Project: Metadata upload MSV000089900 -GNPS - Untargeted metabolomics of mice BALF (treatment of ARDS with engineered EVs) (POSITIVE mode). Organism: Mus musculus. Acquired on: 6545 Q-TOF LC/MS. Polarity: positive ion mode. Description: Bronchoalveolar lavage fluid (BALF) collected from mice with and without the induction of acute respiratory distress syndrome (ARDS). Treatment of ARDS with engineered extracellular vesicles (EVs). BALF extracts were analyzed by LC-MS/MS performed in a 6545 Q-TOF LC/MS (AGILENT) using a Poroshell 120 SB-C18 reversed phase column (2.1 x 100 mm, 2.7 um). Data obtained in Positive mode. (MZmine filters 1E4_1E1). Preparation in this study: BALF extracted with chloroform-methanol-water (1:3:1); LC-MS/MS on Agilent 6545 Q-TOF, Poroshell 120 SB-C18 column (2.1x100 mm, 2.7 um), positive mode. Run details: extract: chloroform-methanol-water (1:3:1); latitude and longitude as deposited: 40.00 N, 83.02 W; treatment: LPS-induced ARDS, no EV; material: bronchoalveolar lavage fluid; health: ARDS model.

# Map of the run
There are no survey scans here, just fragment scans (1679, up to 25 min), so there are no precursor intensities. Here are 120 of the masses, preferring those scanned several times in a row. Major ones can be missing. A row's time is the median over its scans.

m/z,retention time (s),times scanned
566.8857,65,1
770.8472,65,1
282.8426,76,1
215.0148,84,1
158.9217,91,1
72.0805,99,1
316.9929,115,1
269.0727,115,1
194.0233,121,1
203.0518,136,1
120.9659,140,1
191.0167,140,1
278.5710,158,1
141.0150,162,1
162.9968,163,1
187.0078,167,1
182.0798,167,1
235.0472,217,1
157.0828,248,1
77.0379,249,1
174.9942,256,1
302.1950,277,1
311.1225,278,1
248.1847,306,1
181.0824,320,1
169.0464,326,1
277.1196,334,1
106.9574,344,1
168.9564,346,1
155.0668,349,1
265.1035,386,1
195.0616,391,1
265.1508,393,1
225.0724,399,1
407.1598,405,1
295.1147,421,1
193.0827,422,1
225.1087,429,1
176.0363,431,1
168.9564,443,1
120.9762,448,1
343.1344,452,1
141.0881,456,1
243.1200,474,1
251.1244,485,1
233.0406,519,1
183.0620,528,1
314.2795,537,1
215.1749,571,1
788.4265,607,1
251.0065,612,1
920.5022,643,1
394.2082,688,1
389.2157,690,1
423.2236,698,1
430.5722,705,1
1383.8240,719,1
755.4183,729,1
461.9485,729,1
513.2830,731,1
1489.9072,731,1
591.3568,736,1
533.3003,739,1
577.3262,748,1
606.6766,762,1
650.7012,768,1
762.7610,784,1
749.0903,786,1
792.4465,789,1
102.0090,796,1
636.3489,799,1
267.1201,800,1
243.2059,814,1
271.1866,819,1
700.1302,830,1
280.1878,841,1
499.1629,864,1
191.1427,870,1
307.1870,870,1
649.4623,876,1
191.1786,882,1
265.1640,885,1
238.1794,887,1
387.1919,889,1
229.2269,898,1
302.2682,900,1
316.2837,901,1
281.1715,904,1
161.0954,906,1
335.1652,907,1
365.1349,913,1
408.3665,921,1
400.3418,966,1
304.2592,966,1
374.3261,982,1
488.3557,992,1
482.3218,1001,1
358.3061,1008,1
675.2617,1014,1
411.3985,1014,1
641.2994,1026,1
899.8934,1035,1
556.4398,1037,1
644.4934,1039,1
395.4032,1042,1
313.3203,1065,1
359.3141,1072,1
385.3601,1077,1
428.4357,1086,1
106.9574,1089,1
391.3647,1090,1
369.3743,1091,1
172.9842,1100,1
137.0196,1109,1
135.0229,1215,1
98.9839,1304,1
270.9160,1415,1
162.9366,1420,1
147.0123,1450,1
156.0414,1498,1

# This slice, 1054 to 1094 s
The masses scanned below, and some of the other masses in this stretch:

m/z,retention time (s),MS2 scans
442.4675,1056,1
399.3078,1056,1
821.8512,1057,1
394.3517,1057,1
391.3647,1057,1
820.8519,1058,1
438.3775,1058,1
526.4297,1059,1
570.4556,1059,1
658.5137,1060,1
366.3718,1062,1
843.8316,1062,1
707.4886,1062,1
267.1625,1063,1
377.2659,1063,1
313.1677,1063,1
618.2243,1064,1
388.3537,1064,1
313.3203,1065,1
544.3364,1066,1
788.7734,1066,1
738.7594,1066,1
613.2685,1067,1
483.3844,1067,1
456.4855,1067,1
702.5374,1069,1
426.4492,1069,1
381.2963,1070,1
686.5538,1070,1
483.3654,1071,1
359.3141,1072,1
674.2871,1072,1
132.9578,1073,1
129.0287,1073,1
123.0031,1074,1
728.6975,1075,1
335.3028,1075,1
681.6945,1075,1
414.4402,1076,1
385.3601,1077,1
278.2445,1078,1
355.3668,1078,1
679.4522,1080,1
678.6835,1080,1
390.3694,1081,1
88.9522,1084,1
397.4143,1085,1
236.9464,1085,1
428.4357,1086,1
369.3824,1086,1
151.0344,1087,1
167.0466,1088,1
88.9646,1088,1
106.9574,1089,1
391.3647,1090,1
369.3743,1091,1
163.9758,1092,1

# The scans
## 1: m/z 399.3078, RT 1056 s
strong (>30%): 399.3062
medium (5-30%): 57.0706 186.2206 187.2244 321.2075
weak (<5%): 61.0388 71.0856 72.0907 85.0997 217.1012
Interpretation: The ion is C21H44NaO5+. This ion alone may not settle the call.

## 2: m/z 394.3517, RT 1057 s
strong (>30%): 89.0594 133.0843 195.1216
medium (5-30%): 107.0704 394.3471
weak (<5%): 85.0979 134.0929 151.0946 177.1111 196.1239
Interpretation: Ion C21H48NO5+, likely [M+NH4]+ of C21H44O5; structure open. Estimated probability 0.98.
Structure candidates for C21H44O5 [M+NH4]+, most likely first: 2-[2-[2-(2-tridecoxyethoxy)ethoxy]ethoxy]ethanol, CCCCCCCCCCCCCOCCOCCOCCOCCO 13% | 2-[2-[2-(2-tridecan-7-yloxyethoxy)ethoxy]ethoxy]ethanol, CCCCCCC(CCCCCC)OCCOCCOCCOCCO 6% | CCCCCCCCCCCC(C)OCCOCCOCCOCCO (in silico) 4% | other 77%
Annotated peaks: 394.3471 = C21H48NO5+ (precursor) | 195.1216 = C8H19O5+ | 151.0946 = C6H15O4+ | 107.0704 = C4H11O3+

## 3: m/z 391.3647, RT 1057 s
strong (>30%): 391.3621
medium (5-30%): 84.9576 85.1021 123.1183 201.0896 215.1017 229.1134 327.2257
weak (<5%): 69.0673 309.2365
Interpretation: The ion is C23H48N2NaO+. This ion alone may not settle the call.

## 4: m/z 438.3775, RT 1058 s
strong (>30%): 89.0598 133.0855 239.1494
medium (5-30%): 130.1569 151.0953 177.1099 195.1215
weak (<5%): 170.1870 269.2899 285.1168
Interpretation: Ion C23H52NO6+, likely [M+NH4]+ of C23H48O6; structure open. Estimated probability 0.89.
Structure candidates for C23H48O6 [M+NH4]+, most likely first: 2-[2-[2-[2-(2-tridecoxyethoxy)ethoxy]ethoxy]ethoxy]ethanol, CCCCCCCCCCCCCOCCOCCOCCOCCOCCO 13% | CCCCCCCCCCCC(C)OCCOCCOCCOCCOCCO (in silico) 8% | CCCCCCCC(CCCCC)OCCOCCOCCOCCOCCO 3% | other 76%
Annotated peaks: 239.1494 = C10H23O6+ | 195.1215 = C8H19O5+ | 151.0953 = C6H15O4+

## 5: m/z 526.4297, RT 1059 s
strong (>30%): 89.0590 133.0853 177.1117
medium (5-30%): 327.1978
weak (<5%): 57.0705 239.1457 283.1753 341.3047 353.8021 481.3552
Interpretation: Ion C27H60NO8+, likely [M+NH4]+ of C27H56O8; structure open. Estimated probability 0.96.
Structure candidates for C27H56O8 [M+NH4]+, most likely first: CCCCCCCCCCCCCOCCOCCOCCOCCOCCOCCOCCO 19% | CCCCCCCCCCCC(C)OCCOCCOCCOCCOCCOCCOCCO (in silico) 10% | other 71%
Annotated peaks: 327.1978 = C14H31O8+ | 283.1753 = C12H27O7+ | 57.0705 = C4H9+

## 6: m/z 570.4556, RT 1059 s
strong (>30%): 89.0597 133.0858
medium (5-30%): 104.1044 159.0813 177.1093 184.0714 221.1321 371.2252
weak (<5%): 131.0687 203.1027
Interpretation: Ion C29H64NO9+, likely [M+NH4]+ of C29H60O9; structure open. Estimated probability 0.93.
Structure candidates for C29H60O9 [M+NH4]+, most likely first: CCCCCCCCCCCC(C)OCCOCCOCCOCCOCCOCCOCCOCCO 26% | CCCCCCCCCCCCCOCCOCCOCCOCCOCCOCCOCCOCCO 14% | CCCCCCCCCCC(CC)OCCOCCOCCOCCOCCOCCOCCOCCO (in silico) 4% | CCCCCCC(CCCCCC)OCCOCCOCCOCCOCCOCCOCCOCCO (in silico) 3% | other 53%
Annotated peaks: 371.2252 = C16H35O9+ | 221.1321 = C17H17+ | 159.0813 = C11H11O+ | 133.0858 = C6H13O3+ | 131.0687 = C6H11O3+ | 89.0597 = C4H9O2+

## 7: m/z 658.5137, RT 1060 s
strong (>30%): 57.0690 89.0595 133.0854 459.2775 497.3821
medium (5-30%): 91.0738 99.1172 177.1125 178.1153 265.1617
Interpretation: Ion formula probably C33H72NO11+. This scan alone may not settle the call. Estimated probability 0.63.
Structure candidates for C33H68O11 [M+NH4]+, most likely first: C13-Alcohol-10-ethoxylate, CCCCCCCCCCCCCOCCOCCOCCOCCOCCOCCOCCOCCOCCOCCO 11% | other 89%
Annotated peaks: 459.2775 = C20H43O11+ | 265.1617 = C12H25O6+ | 177.1125 = C8H17O4+ | 133.0854 = C6H13O3+ | 99.1172 = C7H15+ | 91.0738 = C4H11O2+ | 89.0595 = C4H9O2+ | 57.0690 = C4H9+

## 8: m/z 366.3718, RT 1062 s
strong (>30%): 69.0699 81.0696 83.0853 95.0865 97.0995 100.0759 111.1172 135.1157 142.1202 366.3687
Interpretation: Probably FA 24:1 amide, C24H47NO, as [M+H]+. Estimated probability 0.74.
Annotated peaks: 366.3687 = C24H48NO+ (precursor) | 135.1157 = C10H15+ | 111.1172 = C8H15+ | 100.0759 = C5H10NO+ | 97.0995 = C7H13+ | 95.0865 = C7H11+ | 83.0853 = C6H11+ | 81.0696 = C6H9+ | 69.0699 = C5H9+

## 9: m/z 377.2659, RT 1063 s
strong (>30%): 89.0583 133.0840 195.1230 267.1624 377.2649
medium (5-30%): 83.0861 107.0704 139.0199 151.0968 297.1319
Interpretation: Ion formula probably C21H38NaO4+. This ion alone may not settle the call. Estimated probability 0.88.
Annotated peaks: 377.2649 = C21H38NaO4+ (precursor) | 151.0968 = C6H15O4+ | 107.0704 = C4H11O3+ | 83.0861 = C6H11+

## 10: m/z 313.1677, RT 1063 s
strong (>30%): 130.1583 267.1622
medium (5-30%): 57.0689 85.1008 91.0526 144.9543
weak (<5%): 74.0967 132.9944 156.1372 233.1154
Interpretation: Losses from the precursor: CH2O2 to 267.1622. Candidate ion formulas, none certain: C15H26N2O3P+, score 0.38; C17H21N4O2+, score 0.28.

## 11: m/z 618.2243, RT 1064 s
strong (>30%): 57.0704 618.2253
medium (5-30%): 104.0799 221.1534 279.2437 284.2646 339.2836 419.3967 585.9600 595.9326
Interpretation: Unknown.

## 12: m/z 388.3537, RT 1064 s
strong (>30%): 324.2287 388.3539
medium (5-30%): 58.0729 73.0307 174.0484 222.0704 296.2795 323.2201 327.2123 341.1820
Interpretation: Appears at about the same time as scan 8, and together they fit one molecule, C24H47NO, as [M+H]+ there and [M+Na]+ here. So this ion is probably C24H47NNaO+.

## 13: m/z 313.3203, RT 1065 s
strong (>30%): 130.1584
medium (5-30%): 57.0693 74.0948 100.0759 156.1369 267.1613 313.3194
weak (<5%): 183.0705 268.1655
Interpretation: Ion C19H41N2O+, likely [M+H]+ of C19H40N2O; structure open. Estimated probability 0.96.
Structure candidates for C19H40N2O [M+H]+, most likely first: 1,1-dibutyl-3-decylurea, CCCCCCCCCCNC(=O)N(CCCC)CCCC 28% | other 72%
Annotated peaks: 313.3194 = C19H41N2O+ (precursor) | 156.1369 = C9H18NO+ | 130.1584 = C8H20N+ | 100.0759 = C5H10NO+ | 74.0948 = C4H12N+ | 57.0693 = C4H9+

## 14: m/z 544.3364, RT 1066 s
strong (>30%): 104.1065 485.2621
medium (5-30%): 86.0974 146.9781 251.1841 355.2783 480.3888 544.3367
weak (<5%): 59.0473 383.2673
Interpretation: [M+Na]+ of C26H52NO7P. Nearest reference: LPC 18:1; the fit is partial.
Annotated peaks: 544.3367 = C26H52NNaO7P+ (precursor) | 485.2621 = C23H43NaO7P+ (C3H9N lost) | 104.1065 = C5H14NO+ | 86.0974 = C5H12N+

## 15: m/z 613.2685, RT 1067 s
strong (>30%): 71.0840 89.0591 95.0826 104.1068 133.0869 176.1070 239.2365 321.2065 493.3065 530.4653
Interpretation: Not annotated.

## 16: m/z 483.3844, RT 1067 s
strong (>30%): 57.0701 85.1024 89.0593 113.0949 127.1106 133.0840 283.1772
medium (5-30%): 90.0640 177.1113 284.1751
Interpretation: Ion formula probably C25H55O8+. This ion alone may not settle the call. Estimated probability 0.64.
Annotated peaks: 283.1772 = C12H27O7+ | 177.1113 = C8H17O4+ | 133.0840 = C6H13O3+ | 127.1106 = C8H15O+ | 113.0949 = C7H13O+ | 89.0593 = C4H9O2+ | 85.1024 = C6H13+ | 57.0701 = C4H9+

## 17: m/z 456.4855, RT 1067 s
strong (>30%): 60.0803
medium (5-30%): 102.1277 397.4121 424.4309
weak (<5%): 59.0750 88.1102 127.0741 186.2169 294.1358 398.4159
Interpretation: Losses from the precursor: C3H9N to 397.4121.

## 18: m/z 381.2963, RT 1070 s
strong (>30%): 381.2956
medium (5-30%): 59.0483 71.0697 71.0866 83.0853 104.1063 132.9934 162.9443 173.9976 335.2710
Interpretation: Ion formula probably C21H42NaO4+. This ion alone may not settle the call.

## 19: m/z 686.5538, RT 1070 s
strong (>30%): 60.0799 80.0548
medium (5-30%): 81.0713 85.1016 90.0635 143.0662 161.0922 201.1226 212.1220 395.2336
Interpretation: Ion formula probably C39H76NO8+. This scan alone may not settle the call.

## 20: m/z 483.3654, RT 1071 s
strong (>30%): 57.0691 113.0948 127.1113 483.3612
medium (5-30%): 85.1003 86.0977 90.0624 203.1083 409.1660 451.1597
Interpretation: Not annotated.

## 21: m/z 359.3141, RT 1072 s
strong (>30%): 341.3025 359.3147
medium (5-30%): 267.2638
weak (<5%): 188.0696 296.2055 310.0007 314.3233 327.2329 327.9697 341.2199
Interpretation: Probably MG 18:0, C21H42O4, as [M+H]+. This scan alone may not settle the call. Estimated probability 0.80.
Annotated peaks: 359.3147 = C21H43O4+ (precursor) | 341.3025 = C21H41O3+ (H2O lost)

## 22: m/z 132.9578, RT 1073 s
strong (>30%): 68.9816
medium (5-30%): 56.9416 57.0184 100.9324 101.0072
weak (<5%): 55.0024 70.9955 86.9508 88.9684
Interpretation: Likely inorganic or metal-containing ion. Estimated probability 0.80.

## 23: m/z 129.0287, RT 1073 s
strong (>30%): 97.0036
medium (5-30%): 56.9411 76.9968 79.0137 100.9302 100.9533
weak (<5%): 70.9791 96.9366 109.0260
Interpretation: Likely inorganic or metal-containing ion. This scan alone may not settle the call. Estimated probability 0.74.

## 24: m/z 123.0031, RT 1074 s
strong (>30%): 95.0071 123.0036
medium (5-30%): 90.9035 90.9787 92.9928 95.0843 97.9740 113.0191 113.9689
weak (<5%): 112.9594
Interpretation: Likely inorganic or metal-containing ion. This scan alone may not settle the call. Estimated probability 0.62.

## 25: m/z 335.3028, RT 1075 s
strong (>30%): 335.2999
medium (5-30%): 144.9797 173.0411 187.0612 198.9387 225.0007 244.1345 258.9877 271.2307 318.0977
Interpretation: Ion formula probably C19H40N2NaO+. This ion alone may not settle the call.

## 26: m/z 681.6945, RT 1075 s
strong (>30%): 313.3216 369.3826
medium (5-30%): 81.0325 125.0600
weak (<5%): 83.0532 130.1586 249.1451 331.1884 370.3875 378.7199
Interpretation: Candidate ion formulas, none certain: C43H89N2O3+, score 0.15.

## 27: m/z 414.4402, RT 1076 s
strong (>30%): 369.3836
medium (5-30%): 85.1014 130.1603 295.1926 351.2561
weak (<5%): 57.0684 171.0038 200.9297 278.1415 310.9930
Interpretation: Losses from the precursor: C2H7N to 369.3836.

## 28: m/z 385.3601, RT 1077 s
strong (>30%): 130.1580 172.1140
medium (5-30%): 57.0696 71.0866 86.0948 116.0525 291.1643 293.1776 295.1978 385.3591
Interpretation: Ion C23H49N2S+, likely [M+H]+ of C23H48N2S; structure open. Estimated probability 0.91.
Structure candidates for C23H48N2S [M+H]+, most likely first: CCCCCCCCCCCCCCNC(=S)N(CCCC)CCCC (in silico) 22% | other 78%
Annotated peaks: 385.3591 = C23H49N2S+ (precursor) | 172.1140 = C9H18NS+ | 130.1580 = C8H20N+ | 116.0525 = C5H10NS+ | 86.0948 = C5H12N+ | 71.0866 = C5H11+ | 57.0696 = C4H9+

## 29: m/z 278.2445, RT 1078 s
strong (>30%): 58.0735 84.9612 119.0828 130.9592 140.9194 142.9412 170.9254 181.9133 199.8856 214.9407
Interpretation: The ion is C16H33NNaO+. This ion alone may not settle the call. Much of the strong signal is not assigned to this ion.

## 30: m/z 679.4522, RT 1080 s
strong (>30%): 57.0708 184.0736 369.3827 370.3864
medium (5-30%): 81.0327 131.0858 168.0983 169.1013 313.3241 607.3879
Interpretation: No confident match or formula.

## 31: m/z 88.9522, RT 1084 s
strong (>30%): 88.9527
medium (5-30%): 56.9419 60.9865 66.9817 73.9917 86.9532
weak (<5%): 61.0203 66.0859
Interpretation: Likely inorganic or metal-containing ion. Estimated probability 0.80.

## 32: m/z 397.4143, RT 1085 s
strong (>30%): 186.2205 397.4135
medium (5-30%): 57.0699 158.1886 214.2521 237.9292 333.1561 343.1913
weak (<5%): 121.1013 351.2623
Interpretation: Ion C25H53N2O+, likely [M+H]+ of C25H52N2O; structure open. This scan alone may not settle the call. Estimated probability 0.91.
Annotated peaks: 397.4135 = C25H53N2O+ (precursor) | 214.2521 = C14H32N+ | 186.2205 = C12H28N+ | 158.1886 = C10H24N+ | 121.1013 = C9H13+ | 57.0699 = C4H9+

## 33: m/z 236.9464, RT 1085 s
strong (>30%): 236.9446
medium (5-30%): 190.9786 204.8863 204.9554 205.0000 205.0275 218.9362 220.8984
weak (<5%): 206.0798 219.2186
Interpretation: Likely inorganic or metal-containing ion. Estimated probability 0.80.

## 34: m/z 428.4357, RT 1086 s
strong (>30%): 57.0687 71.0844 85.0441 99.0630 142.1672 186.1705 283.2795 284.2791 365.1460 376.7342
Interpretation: Not annotated.

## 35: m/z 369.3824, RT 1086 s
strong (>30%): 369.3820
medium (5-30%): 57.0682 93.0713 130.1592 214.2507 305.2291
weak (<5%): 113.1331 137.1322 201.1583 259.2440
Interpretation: Ion formula probably C23H49N2O+. This scan alone may not settle the call. Estimated probability 0.76.
Annotated peaks: 369.3820 = C23H49N2O+ (precursor) | 214.2507 = C14H32N+ | 137.1322 = C10H17+ | 130.1592 = C8H20N+ | 113.1331 = C8H17+ | 93.0713 = C7H9+ | 57.0682 = C4H9+

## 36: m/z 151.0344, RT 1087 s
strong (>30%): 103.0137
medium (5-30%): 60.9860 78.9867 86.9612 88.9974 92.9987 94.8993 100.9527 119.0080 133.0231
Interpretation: Ion formula probably C3H7N2O5+. This scan alone may not settle the call. Estimated probability 0.78.
Annotated peaks: 133.0231 = C3H5N2O4+ (H2O lost) | 119.0080 = C2H3N2O4+ (CH4O lost) | 103.0137 = C2H3N2O3+ (CH4O2 lost)

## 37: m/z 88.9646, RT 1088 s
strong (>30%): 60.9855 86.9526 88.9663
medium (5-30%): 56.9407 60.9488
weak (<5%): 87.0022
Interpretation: Likely inorganic or metal-containing ion. Estimated probability 0.80.

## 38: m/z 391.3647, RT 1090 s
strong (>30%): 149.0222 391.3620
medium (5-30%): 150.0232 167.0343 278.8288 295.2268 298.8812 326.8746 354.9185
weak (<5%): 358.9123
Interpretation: Ion formula probably C23H48N2NaO+. This ion alone may not settle the call.

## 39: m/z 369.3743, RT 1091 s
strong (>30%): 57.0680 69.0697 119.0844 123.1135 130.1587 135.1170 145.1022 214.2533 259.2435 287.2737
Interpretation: Not annotated.

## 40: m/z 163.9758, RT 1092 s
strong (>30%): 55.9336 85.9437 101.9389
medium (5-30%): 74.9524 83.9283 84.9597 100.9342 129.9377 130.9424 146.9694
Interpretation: Likely inorganic or metal-containing ion. Estimated probability 0.80.

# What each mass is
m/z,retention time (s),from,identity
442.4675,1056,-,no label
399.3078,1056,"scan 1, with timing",probably [M+Na]+ of the molecule that gives 394.3517 (C21H44O5)
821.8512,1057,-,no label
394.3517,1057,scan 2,probably C21H44O5 [M+NH4]+
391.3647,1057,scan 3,probably C23H48N2NaO+
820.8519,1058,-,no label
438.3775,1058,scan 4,probably C23H48O6 [M+NH4]+
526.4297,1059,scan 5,probably C27H56O8 [M+NH4]+
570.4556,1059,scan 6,probably C29H60O9 [M+NH4]+
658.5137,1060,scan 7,tentatively C33H72NO11+
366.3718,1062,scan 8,"likely FA 24:1 amide, C24H47NO [M+H]+, usually a lab contaminant"
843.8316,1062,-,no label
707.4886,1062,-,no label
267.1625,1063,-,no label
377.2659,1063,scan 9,tentatively C21H38NaO4+
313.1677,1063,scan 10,no label
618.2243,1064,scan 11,no label
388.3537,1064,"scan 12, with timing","probably [M+Na]+ of the molecule that gives 366.3718 (likely FA 24:1 amide), usually a lab contaminant"
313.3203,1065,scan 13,probably C19H40N2O [M+H]+
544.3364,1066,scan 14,"tentatively LPC 18:1 or an isomer, C26H52NO7P [M+Na]+"
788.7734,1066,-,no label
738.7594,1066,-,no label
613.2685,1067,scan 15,no label
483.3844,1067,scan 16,tentatively C25H55O8+
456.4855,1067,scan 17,no label
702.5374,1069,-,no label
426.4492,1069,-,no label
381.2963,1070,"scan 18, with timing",probably [M+Na]+ of the molecule that gives 359.3141 (likely MG 18:0)
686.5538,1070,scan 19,tentatively C39H76NO8+
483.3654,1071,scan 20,no label
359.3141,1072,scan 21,"likely MG 18:0, C21H42O4 [M+H]+"
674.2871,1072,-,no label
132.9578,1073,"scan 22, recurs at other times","probably an inorganic or metal-containing ion (perhaps background, or a peak's tail)"
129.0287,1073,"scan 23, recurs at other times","probably an inorganic or metal-containing ion (perhaps background, or a peak's tail)"
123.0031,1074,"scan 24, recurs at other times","probably an inorganic or metal-containing ion (perhaps background, or a peak's tail)"
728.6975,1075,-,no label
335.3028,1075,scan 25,tentatively C19H40N2NaO+
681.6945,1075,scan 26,no label
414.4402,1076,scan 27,no label
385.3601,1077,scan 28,probably C23H48N2S [M+H]+
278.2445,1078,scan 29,probably C16H33NNaO+ (the spectrum may be mixed)
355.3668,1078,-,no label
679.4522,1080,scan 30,no label
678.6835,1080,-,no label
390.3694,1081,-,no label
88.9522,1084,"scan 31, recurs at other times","probably an inorganic or metal-containing ion (perhaps background, or a peak's tail)"
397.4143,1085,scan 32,probably C25H52N2O [M+H]+
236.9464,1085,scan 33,probably an inorganic or metal-containing ion
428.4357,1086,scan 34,no label
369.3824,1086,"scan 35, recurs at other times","tentatively C23H49N2O+ (perhaps background, or a peak's tail)"
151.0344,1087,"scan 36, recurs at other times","tentatively C3H7N2O5+ (perhaps background, or a peak's tail)"
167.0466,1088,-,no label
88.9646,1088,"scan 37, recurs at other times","probably an inorganic or metal-containing ion (perhaps background, or a peak's tail)"
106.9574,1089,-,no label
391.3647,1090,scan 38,tentatively C23H48N2NaO+
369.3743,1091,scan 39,no label
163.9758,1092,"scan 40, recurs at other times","probably an inorganic or metal-containing ion (perhaps background, or a peak's tail)"

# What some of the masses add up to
- At 1057 s, 2 masses probably come from one molecule, C21H44O5: 394.3517 [M+NH4]+ and 399.3078 [M+Na]+.
- At 1062 s, 2 masses probably come from one molecule, likely FA 24:1 amide (C24H47NO), usually a lab contaminant: 366.3718 [M+H]+ and 388.3537 [M+Na]+.
- At 1072 s, 2 masses probably come from one molecule, likely MG 18:0 (C21H42O4): 359.3141 [M+H]+ and 381.2963 [M+Na]+.